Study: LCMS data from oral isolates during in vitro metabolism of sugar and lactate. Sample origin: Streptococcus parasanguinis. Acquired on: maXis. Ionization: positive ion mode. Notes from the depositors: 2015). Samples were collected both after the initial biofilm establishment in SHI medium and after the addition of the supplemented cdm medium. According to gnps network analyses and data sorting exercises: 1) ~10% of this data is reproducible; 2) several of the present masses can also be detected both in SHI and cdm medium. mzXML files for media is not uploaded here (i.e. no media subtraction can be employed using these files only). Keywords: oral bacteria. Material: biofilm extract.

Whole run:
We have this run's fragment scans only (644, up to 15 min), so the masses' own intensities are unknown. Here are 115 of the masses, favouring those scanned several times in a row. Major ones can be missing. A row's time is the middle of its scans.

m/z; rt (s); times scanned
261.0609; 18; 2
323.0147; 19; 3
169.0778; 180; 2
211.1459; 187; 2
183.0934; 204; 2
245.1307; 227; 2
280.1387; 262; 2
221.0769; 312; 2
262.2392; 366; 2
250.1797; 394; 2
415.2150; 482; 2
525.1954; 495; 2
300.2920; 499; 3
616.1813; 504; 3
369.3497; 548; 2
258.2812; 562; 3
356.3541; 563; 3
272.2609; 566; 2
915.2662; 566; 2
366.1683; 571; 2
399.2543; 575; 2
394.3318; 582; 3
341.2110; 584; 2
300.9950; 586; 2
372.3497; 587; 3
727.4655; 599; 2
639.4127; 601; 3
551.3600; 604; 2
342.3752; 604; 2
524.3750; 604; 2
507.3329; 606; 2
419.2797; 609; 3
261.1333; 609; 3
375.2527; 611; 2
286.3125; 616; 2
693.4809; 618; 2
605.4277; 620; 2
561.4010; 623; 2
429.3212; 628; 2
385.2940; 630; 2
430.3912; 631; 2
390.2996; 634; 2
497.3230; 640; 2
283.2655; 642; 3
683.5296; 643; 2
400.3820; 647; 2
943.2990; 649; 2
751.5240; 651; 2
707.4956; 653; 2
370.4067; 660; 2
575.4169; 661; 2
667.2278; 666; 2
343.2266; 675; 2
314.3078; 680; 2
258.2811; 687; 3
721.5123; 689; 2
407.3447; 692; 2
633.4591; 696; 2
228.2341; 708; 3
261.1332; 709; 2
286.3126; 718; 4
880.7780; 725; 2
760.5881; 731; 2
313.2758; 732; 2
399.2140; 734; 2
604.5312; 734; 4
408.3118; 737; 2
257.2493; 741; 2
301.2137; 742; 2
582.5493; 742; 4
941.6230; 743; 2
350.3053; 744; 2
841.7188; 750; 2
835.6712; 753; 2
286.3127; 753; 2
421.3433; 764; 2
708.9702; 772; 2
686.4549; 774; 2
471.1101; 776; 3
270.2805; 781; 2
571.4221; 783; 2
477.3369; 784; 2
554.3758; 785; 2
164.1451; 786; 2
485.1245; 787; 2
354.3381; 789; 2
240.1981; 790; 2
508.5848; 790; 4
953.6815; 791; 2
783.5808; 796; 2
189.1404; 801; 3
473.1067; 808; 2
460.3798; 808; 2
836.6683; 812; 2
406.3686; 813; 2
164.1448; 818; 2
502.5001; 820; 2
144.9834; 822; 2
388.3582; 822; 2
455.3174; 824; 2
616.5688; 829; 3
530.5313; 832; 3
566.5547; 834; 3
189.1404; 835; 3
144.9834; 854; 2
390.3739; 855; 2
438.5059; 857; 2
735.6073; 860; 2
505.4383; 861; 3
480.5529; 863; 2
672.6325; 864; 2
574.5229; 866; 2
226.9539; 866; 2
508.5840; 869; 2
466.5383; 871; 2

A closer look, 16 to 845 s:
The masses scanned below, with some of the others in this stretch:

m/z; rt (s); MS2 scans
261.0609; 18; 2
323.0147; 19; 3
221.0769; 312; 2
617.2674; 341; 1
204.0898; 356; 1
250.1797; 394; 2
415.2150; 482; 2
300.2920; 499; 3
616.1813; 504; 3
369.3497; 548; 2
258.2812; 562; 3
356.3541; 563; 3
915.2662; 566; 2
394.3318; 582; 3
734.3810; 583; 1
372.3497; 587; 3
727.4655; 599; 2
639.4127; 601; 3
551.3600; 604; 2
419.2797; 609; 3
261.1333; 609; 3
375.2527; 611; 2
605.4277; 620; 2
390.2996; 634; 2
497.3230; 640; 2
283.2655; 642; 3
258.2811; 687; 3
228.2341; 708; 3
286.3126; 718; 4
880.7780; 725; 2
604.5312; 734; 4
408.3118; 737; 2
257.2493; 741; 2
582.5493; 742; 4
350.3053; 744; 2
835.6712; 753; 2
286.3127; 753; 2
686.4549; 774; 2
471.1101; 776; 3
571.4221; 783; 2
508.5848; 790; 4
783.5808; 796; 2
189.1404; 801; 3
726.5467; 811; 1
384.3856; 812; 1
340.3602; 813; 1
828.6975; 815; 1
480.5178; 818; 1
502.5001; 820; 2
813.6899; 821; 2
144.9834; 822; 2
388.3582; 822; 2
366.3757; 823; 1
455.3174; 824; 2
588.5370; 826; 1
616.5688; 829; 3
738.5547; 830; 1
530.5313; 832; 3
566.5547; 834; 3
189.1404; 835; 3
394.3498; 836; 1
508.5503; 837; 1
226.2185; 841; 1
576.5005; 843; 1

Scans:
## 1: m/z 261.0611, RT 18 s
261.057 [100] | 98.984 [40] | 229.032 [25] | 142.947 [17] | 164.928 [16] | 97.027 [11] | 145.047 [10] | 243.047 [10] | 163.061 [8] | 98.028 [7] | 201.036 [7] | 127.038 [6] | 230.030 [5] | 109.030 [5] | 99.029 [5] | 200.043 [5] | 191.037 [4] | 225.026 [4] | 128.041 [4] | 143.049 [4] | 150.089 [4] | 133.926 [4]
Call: Neutral losses: H2O to 243.047, CH4O to 229.032.

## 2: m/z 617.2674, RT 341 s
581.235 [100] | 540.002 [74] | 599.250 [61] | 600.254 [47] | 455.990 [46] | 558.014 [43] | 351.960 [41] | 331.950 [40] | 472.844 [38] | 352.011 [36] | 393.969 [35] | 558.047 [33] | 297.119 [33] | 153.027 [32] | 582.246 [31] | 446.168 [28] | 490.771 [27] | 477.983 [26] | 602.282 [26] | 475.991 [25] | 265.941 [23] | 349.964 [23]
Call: Neutral losses: H2O to 599.250.

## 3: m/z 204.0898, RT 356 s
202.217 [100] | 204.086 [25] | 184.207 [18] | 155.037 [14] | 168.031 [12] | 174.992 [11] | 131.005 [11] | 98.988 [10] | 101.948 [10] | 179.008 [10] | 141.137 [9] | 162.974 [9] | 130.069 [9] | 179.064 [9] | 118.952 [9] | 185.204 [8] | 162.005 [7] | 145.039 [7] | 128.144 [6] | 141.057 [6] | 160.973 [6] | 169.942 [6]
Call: No annotation.

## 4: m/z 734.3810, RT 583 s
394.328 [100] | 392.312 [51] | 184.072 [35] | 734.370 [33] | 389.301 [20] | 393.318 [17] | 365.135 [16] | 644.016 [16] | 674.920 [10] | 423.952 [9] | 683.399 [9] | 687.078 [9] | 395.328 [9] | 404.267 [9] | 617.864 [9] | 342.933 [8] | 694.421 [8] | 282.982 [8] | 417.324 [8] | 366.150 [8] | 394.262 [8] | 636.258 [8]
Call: Formula candidates: C38H56NO13+, score 0.16.

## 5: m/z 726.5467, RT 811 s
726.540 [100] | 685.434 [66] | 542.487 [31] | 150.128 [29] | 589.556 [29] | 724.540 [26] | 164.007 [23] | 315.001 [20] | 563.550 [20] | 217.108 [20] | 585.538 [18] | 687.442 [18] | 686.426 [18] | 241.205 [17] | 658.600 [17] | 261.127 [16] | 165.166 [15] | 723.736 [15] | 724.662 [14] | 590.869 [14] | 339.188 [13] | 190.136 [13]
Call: Ion formula probably C39H78NNaO7P+. Another ion of the same compound would help confirm this.

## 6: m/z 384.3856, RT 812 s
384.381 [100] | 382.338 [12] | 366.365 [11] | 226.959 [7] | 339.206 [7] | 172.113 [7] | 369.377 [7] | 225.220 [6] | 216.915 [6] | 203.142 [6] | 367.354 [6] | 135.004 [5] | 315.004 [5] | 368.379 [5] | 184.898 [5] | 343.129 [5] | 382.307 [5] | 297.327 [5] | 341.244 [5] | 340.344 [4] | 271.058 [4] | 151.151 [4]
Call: Neutral losses: NH3 to 367.354. Ion formula probably C24H50NO2+. A better scan would help confirm this.

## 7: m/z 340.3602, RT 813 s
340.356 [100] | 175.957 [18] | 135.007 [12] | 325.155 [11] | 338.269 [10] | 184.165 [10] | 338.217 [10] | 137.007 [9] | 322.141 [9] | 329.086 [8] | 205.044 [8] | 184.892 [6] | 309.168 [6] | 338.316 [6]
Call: Ion formula probably C22H46NO+. A better scan would help confirm this.

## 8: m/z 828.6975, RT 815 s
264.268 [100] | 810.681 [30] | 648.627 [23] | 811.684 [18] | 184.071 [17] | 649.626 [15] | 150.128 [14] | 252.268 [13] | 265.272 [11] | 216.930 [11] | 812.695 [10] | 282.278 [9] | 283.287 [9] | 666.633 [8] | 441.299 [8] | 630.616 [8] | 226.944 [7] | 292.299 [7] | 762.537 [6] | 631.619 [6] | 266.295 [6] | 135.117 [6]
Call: Neutral losses: H2O to 810.681, C6H12O6 to 648.627. Ion C48H94NO9+, likely [M+H]+ of C48H93NO9; structure open. Confidence 0.98.

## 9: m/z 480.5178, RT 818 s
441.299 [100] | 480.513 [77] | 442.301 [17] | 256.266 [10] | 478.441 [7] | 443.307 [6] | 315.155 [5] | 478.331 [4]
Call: Ion formula probably C32H66NO+. Much of the strong signal is not assigned to this ion.

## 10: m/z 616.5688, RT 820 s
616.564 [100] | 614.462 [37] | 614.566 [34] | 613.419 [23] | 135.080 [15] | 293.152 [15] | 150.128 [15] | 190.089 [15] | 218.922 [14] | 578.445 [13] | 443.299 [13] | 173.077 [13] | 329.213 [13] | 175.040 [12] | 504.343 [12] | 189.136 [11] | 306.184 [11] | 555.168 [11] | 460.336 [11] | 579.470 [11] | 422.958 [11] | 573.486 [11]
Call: Ion formula probably C38H75NNaO3+. Another ion of the same compound would help confirm this.

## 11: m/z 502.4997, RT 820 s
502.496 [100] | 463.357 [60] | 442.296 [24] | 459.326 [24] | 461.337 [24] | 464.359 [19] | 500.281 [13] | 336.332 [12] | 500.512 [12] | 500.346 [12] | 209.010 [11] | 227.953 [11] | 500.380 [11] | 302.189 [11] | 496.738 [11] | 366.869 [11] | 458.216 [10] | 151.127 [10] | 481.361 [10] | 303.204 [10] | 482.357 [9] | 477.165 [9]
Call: Ion formula probably C32H65NNaO+. Another ion of the same compound would help confirm this. Much of the strong signal is not assigned to this ion.

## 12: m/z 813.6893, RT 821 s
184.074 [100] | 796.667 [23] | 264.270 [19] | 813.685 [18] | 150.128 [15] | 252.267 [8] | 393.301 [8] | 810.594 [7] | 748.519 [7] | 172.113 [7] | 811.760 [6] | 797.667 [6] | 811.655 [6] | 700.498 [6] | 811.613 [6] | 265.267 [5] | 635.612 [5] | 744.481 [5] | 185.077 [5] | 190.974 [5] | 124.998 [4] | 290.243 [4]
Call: Likely the lipid SM 42:2;O2 (C47H93N2O6P, [M+H]+). Confidence 0.74.

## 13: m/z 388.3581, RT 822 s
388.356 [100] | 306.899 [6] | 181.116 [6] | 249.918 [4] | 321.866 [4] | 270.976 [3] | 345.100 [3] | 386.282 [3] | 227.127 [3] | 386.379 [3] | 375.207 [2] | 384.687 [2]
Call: Ion formula probably C24H47NNaO+. Another ion of the same compound would help confirm this.

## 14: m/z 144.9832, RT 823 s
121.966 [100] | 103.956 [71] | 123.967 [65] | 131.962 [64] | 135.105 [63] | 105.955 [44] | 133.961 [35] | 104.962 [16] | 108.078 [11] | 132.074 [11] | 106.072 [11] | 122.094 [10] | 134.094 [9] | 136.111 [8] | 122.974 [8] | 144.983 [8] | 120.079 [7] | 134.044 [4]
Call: Likely inorganic or metal-containing ion. Confidence 0.80.

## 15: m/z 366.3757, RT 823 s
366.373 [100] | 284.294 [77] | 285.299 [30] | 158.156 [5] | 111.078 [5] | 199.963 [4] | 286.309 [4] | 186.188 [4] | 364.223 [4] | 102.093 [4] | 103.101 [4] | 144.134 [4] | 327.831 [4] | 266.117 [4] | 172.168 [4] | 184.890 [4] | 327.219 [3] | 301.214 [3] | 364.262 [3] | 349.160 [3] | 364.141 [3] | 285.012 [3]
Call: Ion C24H48NO+, likely [M+H]+ of C24H47NO; structure open. Confidence 0.81.

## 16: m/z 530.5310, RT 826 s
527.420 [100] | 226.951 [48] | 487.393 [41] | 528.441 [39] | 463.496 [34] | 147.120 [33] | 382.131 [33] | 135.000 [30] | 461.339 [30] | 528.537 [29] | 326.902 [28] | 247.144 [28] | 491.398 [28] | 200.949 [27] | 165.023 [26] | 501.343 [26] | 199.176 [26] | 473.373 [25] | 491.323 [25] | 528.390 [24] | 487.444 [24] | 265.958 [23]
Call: Ion formula probably C34H69NNaO+. Another ion of the same compound would help confirm this. Much of the strong signal is not assigned to this ion.

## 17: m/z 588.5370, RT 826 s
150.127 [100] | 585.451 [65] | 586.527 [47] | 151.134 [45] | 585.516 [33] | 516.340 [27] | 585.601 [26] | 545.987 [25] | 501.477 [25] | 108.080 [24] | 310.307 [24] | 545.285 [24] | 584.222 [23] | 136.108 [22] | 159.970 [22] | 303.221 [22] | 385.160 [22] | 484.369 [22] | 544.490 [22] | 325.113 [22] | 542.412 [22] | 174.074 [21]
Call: Ion formula C36H71NNaO3+; adduct and structure open. Another ion of the same compound would help confirm this.

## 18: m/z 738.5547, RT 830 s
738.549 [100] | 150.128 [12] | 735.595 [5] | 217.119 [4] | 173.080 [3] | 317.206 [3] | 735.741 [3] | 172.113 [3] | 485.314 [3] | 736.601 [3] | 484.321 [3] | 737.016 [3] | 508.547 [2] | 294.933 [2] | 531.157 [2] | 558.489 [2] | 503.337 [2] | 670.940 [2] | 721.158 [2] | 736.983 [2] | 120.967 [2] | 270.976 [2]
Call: Neutral losses: C6H12O6 to 558.489. Ion formula probably C40H77NNaO9+. Another ion of the same compound would help confirm this.

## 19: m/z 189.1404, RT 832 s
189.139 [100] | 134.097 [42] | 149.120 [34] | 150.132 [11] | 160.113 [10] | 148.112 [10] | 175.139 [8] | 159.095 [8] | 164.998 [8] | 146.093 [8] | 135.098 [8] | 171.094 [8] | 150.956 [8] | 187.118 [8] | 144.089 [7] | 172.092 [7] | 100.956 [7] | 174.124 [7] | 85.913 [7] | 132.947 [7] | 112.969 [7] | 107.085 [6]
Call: Ion formula probably C12H17N2+. A better scan would help confirm this.

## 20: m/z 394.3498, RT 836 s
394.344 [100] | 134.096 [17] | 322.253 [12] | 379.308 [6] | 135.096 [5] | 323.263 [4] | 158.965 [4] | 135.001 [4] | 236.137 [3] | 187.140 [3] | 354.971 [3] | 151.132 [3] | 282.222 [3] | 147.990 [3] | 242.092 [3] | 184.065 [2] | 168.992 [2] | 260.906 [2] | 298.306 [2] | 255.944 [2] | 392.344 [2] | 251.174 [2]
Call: Tentatively DODPA, CC(C)(C)CC(C)(C)c1ccc(Nc2ccc(C(C)(C)CC(C)(C)C)cc2)cc1 or a related isomer (C28H43N, [M+H]+).

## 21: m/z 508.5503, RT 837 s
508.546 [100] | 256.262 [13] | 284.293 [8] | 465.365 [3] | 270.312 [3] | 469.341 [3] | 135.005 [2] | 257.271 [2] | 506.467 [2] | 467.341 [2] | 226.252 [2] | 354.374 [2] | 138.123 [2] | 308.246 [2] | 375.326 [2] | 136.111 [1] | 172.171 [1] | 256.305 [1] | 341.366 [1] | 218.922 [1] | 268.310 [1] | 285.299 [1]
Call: Ion C34H70NO+, likely [M+H]+ of C34H69NO; structure open. Confidence 0.74.
Structure candidates for C34H69NO [M+H]+, most likely first:
- 0.45 N-octadecylhexadecanamide, CCCCCCCCCCCCCCCCCCNC(=O)CCCCCCCCCCCCCCC
- 0.10 N-hexadecyloctadecanamide, CCCCCCCCCCCCCCCCCC(=O)NCCCCCCCCCCCCCCCC
- 0.45 other

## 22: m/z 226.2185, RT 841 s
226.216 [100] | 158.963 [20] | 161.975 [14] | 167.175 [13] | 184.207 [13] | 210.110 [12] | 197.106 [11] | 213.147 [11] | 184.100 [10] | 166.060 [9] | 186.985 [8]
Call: Neutral losses: C2H2O to 184.207. Ion formula probably C14H28NO+. A better scan would help confirm this.

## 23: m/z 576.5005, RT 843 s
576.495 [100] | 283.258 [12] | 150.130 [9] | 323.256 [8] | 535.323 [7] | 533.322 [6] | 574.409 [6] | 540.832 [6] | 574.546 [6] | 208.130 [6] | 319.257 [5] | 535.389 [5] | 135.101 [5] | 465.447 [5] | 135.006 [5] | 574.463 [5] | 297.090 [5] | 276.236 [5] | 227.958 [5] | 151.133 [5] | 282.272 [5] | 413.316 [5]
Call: Ion formula probably C34H67NNaO4+. Another ion of the same compound would help confirm this.

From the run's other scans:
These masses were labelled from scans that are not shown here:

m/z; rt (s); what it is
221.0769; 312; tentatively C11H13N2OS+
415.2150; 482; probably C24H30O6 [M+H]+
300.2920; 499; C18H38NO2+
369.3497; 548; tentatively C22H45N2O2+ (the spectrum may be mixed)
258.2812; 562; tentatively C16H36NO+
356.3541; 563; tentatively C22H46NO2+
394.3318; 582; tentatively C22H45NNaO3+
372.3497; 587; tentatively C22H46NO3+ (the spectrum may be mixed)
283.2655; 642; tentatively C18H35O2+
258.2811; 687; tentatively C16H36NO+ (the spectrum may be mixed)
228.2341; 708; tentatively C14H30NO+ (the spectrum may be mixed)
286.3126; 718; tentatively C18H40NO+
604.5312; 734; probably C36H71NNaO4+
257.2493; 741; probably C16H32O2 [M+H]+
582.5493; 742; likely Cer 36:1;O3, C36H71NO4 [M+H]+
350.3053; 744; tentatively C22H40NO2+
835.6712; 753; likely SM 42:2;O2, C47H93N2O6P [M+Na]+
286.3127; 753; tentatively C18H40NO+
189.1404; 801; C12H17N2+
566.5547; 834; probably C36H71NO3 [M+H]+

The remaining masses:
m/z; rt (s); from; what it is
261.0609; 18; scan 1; not assigned
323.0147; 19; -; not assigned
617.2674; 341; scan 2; not assigned
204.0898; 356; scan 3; not assigned
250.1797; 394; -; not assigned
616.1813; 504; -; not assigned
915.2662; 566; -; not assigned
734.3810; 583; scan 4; not assigned
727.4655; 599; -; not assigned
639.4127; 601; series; likely an ethoxylated polymer, in a series with steps of C2H4O
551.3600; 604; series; likely an ethoxylated polymer, in a series with steps of C2H4O
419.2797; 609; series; likely an ethoxylated polymer, in a series with steps of C2H4O
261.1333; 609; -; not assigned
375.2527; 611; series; likely an ethoxylated polymer, in a series with steps of C2H4O
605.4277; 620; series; likely an ethoxylated polymer, in a series with steps of C2H4O
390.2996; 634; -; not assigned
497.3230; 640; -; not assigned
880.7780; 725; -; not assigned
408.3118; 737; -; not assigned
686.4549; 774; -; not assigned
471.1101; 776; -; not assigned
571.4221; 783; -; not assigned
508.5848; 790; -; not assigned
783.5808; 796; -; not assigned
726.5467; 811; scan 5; tentatively C39H78NNaO7P+
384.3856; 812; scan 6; tentatively C24H50NO2+
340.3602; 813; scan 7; tentatively C22H46NO+
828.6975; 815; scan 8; probably C48H93NO9 [M+H]+
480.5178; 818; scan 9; tentatively C32H66NO+ (the spectrum may be mixed)
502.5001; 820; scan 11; tentatively C32H65NNaO+ (the spectrum may be mixed)
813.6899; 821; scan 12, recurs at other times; likely SM 42:2;O2, C47H93N2O6P [M+H]+ (perhaps background, or a peak's tail)
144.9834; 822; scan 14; probably an inorganic or metal-containing ion
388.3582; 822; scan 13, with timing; probably [M+Na]+ of the molecule that gives 366.3757 (C24H47NO)
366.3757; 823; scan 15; probably C24H47NO [M+H]+
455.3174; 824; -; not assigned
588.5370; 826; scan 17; probably C36H71NNaO3+
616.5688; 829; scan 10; tentatively C38H75NNaO3+
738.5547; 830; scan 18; tentatively C40H77NNaO9+
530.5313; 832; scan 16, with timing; probably [M+Na]+ of the molecule that gives 508.5503 (C34H69NO)
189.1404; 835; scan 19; tentatively C12H17N2+
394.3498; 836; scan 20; tentatively DODPA or an isomer, C28H43N [M+H]+, usually a lab contaminant
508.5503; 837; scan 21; probably C34H69NO [M+H]+
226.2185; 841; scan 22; tentatively C14H28NO+
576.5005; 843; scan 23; tentatively C34H67NNaO4+

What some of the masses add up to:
- At 823 s, 2 masses probably come from one molecule, C24H47NO: 366.3757 [M+H]+ and 388.3582 [M+Na]+.
- At 837 s, 2 masses probably come from one molecule, C34H69NO: 508.5503 [M+H]+ and 530.5313 [M+Na]+.